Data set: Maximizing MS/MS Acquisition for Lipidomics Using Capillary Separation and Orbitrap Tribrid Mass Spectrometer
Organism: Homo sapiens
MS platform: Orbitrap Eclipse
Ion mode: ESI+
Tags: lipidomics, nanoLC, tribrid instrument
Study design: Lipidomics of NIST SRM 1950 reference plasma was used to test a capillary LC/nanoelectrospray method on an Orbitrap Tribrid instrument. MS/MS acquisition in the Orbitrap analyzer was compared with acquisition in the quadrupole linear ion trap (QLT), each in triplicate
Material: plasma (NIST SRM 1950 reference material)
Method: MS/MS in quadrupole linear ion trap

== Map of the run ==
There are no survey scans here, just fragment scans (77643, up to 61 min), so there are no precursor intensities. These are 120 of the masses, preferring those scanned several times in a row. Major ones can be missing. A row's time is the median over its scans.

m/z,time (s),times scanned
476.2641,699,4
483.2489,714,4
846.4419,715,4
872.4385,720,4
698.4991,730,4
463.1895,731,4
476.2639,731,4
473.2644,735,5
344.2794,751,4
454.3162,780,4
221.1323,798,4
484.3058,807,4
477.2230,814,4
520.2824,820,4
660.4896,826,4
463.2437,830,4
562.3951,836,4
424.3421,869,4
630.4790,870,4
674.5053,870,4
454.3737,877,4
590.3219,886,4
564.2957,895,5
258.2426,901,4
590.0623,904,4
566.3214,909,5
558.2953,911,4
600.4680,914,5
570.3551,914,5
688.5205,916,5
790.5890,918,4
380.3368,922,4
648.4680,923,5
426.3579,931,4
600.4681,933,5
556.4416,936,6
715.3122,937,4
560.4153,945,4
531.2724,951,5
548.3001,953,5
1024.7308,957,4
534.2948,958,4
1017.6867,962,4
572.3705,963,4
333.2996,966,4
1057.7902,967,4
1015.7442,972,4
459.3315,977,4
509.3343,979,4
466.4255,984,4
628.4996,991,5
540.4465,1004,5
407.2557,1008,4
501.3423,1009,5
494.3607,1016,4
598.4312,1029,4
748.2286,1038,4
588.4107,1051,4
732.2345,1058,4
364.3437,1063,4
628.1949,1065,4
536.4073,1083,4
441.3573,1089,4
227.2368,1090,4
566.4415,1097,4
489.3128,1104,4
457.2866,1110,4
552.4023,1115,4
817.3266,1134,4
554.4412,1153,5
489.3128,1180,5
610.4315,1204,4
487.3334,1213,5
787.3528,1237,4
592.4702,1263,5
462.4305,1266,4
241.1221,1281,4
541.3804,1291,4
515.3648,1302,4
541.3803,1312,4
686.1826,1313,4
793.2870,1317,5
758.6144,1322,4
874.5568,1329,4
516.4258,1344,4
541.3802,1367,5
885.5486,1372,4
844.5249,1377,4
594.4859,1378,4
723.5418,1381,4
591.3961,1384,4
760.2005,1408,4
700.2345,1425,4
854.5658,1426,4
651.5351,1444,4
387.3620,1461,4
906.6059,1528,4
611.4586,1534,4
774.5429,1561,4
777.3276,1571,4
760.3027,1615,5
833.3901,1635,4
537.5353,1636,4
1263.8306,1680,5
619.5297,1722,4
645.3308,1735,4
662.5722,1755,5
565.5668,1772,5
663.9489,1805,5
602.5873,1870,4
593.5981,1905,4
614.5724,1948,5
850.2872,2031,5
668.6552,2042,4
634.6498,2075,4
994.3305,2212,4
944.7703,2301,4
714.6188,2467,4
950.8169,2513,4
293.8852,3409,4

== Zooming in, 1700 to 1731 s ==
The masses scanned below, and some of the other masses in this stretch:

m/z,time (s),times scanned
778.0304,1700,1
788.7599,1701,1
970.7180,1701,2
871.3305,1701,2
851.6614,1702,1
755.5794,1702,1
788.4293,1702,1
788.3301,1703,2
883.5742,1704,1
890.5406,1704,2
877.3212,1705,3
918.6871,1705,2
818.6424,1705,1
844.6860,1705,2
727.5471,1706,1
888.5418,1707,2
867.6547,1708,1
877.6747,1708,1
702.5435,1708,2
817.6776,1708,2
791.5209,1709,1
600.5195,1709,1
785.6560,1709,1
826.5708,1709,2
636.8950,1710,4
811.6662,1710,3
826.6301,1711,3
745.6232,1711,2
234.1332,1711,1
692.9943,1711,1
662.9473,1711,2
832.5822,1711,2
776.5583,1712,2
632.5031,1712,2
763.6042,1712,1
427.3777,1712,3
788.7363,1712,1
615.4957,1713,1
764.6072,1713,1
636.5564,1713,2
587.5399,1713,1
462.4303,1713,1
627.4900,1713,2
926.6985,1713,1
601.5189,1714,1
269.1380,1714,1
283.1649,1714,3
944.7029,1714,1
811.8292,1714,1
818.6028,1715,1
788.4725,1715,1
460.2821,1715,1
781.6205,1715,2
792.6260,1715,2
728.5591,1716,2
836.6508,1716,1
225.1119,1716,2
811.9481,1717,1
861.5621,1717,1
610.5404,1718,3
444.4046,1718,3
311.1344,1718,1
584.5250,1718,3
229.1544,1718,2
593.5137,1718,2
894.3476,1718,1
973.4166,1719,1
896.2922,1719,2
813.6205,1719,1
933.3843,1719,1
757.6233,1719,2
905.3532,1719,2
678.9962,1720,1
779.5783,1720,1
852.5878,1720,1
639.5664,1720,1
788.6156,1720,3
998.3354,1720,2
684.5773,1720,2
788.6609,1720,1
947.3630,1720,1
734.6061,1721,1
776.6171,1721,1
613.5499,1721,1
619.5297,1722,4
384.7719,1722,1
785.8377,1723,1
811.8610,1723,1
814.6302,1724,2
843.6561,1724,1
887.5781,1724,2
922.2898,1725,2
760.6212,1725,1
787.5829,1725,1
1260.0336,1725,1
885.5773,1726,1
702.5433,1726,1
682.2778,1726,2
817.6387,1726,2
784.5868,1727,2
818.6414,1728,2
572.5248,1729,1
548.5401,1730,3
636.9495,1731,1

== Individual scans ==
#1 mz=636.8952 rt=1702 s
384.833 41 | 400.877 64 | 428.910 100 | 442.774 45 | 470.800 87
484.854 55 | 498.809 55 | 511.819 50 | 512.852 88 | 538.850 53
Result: Reads as inorganic or metal-containing ion. (p = 0.65)

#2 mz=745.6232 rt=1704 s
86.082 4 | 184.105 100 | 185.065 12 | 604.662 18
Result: Best ion formula, uncertain: C42H86N2O6P+. This scan alone may not settle the call. Some main peaks are unassigned, so the spectrum may be mixed.

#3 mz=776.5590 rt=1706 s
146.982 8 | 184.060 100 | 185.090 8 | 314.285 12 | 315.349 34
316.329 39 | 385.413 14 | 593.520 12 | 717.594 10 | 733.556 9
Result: Tentatively the lipid PE O-40:7 (C45H78NO7P, [M+H]+). (p = 0.57).
Peak assignments: m/z 184.060 C8H10NO4+

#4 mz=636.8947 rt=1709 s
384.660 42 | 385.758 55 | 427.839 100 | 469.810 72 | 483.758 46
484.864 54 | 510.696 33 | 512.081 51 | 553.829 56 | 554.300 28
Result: Reads as inorganic or metal-containing ion. (p = 0.65)

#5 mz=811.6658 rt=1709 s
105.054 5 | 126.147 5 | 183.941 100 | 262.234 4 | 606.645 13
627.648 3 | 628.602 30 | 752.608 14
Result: Best ion formula, uncertain: C47H92N2O6P+. This ion alone may not settle the call. Some main peaks are unassigned, so the spectrum may be mixed.

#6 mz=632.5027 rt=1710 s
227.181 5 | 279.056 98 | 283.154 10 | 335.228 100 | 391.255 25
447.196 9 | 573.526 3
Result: Candidate ion formulas, none certain: C35H71NO6P+, score 0.18. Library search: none.

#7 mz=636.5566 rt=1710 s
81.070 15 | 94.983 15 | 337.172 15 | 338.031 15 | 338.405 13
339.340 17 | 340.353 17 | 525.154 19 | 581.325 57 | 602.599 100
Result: Best ion formula, uncertain: C39H74NO5+. Some main peaks are unassigned, so the spectrum may be mixed.

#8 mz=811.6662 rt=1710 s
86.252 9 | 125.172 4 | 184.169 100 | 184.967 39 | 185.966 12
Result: Probably SM 42:3;O2, C47H91N2O6P, as [M+H]+. This ion alone may not settle the call. (p = 0.74).
Peak assignments: m/z 184.169 C11H22NO+

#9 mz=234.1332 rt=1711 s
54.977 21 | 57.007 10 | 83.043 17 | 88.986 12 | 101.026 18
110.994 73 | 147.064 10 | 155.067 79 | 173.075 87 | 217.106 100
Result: Ion formula C10H20NO5+; adduct and structure open.

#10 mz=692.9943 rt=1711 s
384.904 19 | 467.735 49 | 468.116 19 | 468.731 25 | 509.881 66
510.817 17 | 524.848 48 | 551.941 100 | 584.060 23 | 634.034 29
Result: Reads as inorganic or metal-containing ion. (p = 0.65)

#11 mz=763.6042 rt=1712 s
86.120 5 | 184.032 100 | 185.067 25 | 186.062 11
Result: Best ion formula, uncertain: C42H85NO8P+. What was isolated is the M+1 isotope of that ion.

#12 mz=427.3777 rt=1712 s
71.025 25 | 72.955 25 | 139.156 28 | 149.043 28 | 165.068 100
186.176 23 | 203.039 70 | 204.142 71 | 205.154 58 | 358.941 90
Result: Ion formula C26H51O4+; adduct and structure open. This scan alone may not settle the call. Some main peaks are unassigned, so the spectrum may be mixed.

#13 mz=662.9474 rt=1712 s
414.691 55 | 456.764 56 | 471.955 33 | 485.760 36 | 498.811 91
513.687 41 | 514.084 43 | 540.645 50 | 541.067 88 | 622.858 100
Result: Reads as inorganic or metal-containing ion. (p = 0.65)

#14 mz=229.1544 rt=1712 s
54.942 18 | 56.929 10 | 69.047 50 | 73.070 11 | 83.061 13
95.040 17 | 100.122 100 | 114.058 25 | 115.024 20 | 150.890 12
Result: Best ion formula, uncertain: C11H21N2O3+. This scan alone may not settle the call. Some main peaks are unassigned, so the spectrum may be mixed.

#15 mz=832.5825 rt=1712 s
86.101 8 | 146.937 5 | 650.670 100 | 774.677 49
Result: Best ion formula, uncertain: C48H83NO8P+. This scan alone may not settle the call. Some main peaks are unassigned, so the spectrum may be mixed.

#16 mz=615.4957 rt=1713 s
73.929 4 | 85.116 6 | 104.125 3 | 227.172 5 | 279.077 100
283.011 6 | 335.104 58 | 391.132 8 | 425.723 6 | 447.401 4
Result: Best ion formula, uncertain: C37H68NaO5+. This ion alone may not settle the call.

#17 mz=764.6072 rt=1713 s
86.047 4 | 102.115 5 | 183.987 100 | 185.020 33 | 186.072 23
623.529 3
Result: Best ion formula, uncertain: C42H85NO8P+. What was isolated is the M+2 isotope of that ion.

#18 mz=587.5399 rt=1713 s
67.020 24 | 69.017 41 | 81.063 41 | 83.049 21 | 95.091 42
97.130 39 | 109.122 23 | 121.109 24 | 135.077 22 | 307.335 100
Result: Best ion formula, uncertain: C39H71O3+. Some main peaks are unassigned, so the spectrum may be mixed.

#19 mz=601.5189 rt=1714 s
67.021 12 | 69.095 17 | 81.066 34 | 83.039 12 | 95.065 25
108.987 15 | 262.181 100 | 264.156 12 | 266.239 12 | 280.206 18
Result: Best ion formula, uncertain: C39H69O4+. Some main peaks are unassigned, so the spectrum may be mixed.

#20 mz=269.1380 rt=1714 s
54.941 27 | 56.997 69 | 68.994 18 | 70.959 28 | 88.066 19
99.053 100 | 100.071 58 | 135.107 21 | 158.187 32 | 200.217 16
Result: Formula: undetermined. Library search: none.

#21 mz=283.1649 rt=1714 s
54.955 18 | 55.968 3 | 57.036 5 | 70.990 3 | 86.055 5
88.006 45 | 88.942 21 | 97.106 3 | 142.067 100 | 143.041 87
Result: Best ion formula, uncertain: C14H23N2O4+. This scan alone may not settle the call. Some main peaks are unassigned, so the spectrum may be mixed.

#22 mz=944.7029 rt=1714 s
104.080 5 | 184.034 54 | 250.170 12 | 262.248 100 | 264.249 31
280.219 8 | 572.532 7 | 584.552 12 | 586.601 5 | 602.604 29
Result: Best ion formula, uncertain: C52H98NO13+. Some main peaks are unassigned, so the spectrum may be mixed.

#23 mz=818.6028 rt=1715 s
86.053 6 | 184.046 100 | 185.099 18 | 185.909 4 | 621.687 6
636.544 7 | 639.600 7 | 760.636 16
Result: Best ion formula, uncertain: C48H85NO7P+. This scan alone may not settle the call.

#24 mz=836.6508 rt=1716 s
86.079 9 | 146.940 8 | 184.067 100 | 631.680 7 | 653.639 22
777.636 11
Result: Best ion formula, uncertain: C49H91NO7P+. Some main peaks are unassigned, so the spectrum may be mixed.

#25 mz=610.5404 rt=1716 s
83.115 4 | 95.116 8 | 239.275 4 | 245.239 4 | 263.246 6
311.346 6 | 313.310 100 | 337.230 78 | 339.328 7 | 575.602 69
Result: Best ion formula, uncertain: C37H72NO5+. Some main peaks are unassigned, so the spectrum may be mixed.

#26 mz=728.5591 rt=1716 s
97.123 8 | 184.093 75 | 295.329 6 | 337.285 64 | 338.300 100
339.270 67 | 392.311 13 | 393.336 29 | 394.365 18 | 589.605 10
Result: Ion formula C41H79NO7P+; adduct and structure open. This scan alone may not settle the call.

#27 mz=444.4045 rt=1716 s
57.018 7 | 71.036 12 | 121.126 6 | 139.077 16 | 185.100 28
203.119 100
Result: Ion formula C26H54NO4+; adduct and structure open. This scan alone may not settle the call. Some main peaks are unassigned, so the spectrum may be mixed.

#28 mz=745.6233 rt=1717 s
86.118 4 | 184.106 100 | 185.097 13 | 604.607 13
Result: Best ion formula, uncertain: C42H86N2O6P+. This scan alone may not settle the call. Some main peaks are unassigned, so the spectrum may be mixed.

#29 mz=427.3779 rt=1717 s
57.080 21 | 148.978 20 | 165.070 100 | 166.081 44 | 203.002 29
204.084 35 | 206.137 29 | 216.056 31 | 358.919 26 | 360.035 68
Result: Best ion formula, uncertain: C26H51O4+. Some main peaks are unassigned, so the spectrum may be mixed.

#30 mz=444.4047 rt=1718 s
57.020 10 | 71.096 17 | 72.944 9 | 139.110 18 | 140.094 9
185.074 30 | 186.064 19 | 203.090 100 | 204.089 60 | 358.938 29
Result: Best ion formula, uncertain: C26H54NO4+. Some main peaks are unassigned, so the spectrum may be mixed.

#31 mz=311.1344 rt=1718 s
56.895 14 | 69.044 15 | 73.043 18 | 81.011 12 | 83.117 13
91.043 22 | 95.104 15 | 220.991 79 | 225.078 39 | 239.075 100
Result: Reads as siloxane background ion. This scan alone may not settle the call. (p = 0.93)

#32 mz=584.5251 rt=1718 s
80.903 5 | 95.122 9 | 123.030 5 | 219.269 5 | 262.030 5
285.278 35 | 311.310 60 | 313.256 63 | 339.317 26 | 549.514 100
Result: Best ion formula, uncertain: C35H70NO5+.

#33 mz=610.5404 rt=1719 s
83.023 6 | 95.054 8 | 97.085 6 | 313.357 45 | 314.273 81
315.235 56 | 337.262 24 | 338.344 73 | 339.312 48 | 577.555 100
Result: Best ion formula, uncertain: C37H72NO5+. This scan alone may not settle the call. Some main peaks are unassigned, so the spectrum may be mixed.

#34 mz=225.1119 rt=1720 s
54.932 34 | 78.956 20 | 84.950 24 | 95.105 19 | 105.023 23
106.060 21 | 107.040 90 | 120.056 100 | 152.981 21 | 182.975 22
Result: Ion formula C12H17O4+; adduct and structure open. This scan alone may not settle the call. Some main peaks are unassigned, so the spectrum may be mixed.

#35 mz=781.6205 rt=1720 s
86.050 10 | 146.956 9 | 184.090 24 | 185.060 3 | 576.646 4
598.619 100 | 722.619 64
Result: Best ion formula, uncertain: C43H87N2NaO6P+. This scan alone may not settle the call.

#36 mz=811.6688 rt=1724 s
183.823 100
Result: Best ion formula, uncertain: C47H92N2O6P+. This ion alone may not settle the call. Some main peaks are unassigned, so the spectrum may be mixed.

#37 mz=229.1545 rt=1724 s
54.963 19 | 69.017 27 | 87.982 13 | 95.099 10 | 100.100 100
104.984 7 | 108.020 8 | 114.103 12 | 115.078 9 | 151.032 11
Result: Best ion formula, uncertain: C11H21N2O3+. This scan alone may not settle the call. (p = 0.78)

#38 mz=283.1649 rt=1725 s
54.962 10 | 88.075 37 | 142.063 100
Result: Best ion formula, uncertain: C14H23N2O4+. This scan alone may not settle the call.

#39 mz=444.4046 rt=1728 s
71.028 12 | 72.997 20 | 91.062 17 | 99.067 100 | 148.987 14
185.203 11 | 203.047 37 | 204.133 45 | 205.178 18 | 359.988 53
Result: Ion formula C26H54NO4+; adduct and structure open. This scan alone may not settle the call. Some main peaks are unassigned, so the spectrum may be mixed.

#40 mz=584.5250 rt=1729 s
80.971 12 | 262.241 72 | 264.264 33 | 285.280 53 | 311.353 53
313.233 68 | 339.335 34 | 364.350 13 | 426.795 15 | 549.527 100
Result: Best ion formula, uncertain: C35H70NO5+.

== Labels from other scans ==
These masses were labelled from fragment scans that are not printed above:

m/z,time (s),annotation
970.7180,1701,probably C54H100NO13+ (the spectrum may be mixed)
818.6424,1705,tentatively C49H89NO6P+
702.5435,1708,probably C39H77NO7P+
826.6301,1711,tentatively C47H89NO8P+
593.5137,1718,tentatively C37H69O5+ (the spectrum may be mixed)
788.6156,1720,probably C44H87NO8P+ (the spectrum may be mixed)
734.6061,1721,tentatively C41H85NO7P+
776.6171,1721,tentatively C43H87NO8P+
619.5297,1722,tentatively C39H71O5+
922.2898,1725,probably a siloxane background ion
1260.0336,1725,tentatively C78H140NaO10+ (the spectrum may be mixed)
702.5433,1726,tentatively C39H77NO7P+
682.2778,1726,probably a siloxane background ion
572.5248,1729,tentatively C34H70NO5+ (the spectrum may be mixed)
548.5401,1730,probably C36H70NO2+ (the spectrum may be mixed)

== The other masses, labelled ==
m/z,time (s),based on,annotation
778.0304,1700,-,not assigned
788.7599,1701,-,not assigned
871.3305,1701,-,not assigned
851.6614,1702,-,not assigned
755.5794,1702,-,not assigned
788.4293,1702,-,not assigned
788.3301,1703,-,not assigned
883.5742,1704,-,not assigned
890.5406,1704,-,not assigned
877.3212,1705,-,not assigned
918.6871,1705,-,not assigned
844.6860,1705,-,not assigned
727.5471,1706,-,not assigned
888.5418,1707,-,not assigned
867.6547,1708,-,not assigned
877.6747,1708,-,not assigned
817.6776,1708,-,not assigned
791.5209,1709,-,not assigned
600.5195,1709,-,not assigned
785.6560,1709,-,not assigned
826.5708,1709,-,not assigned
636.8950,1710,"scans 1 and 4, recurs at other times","probably an inorganic or metal-containing ion (perhaps background, or a peak's tail)"
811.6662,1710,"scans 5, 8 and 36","likely SM 42:3;O2, C47H91N2O6P [M+H]+"
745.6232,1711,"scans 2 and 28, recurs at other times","tentatively C42H86N2O6P+ (the spectrum may be mixed) (perhaps background, or a peak's tail)"
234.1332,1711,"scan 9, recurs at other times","probably C10H20NO5+ (perhaps background, or a peak's tail)"
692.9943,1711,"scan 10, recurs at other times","probably an inorganic or metal-containing ion (perhaps background, or a peak's tail)"
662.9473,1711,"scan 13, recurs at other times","probably an inorganic or metal-containing ion (perhaps background, or a peak's tail)"
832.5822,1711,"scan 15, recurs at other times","tentatively C48H83NO8P+ (the spectrum may be mixed) (perhaps background, or a peak's tail)"
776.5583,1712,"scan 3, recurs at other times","tentatively PE O-40:7, C45H78NO7P [M+H]+ (perhaps background, or a peak's tail)"
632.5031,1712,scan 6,not assigned
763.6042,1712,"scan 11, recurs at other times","perhaps an isotope peak of C42H85NO8P+ (perhaps background, or a peak's tail)"
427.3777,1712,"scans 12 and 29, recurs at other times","probably C26H51O4+ (the spectrum may be mixed) (perhaps background, or a peak's tail)"
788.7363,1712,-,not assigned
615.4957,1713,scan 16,tentatively C37H68NaO5+
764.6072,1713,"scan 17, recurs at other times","perhaps an isotope peak of C42H85NO8P+ (perhaps background, or a peak's tail)"
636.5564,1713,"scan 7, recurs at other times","tentatively C39H74NO5+ (the spectrum may be mixed) (perhaps background, or a peak's tail)"
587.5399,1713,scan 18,tentatively C39H71O3+ (the spectrum may be mixed)
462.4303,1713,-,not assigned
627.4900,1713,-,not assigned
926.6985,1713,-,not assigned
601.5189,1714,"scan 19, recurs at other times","tentatively C39H69O4+ (the spectrum may be mixed) (perhaps background, or a peak's tail)"
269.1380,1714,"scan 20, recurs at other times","not assigned (perhaps background, or a peak's tail)"
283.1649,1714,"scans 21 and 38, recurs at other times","tentatively C14H23N2O4+ (the spectrum may be mixed) (perhaps background, or a peak's tail)"
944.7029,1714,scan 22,tentatively C52H98NO13+ (the spectrum may be mixed)
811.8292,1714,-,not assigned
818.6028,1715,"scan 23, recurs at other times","tentatively C48H85NO7P+ (perhaps background, or a peak's tail)"
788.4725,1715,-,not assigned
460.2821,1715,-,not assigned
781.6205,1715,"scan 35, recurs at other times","tentatively C43H87N2NaO6P+ (perhaps background, or a peak's tail)"
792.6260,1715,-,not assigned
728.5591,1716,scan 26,probably C41H79NO7P+
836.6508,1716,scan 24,tentatively C49H91NO7P+ (the spectrum may be mixed)
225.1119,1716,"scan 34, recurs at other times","probably C12H17O4+ (the spectrum may be mixed) (perhaps background, or a peak's tail)"
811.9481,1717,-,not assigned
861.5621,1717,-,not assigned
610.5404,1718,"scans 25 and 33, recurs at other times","tentatively C37H72NO5+ (the spectrum may be mixed) (perhaps background, or a peak's tail)"
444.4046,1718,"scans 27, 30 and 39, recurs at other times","probably C26H54NO4+ (the spectrum may be mixed) (perhaps background, or a peak's tail)"
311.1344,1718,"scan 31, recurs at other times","probably a siloxane background ion (perhaps background, or a peak's tail)"
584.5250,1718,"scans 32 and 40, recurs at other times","tentatively C35H70NO5+ (perhaps background, or a peak's tail)"
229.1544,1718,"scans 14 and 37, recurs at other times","tentatively C11H21N2O3+ (the spectrum may be mixed) (perhaps background, or a peak's tail)"
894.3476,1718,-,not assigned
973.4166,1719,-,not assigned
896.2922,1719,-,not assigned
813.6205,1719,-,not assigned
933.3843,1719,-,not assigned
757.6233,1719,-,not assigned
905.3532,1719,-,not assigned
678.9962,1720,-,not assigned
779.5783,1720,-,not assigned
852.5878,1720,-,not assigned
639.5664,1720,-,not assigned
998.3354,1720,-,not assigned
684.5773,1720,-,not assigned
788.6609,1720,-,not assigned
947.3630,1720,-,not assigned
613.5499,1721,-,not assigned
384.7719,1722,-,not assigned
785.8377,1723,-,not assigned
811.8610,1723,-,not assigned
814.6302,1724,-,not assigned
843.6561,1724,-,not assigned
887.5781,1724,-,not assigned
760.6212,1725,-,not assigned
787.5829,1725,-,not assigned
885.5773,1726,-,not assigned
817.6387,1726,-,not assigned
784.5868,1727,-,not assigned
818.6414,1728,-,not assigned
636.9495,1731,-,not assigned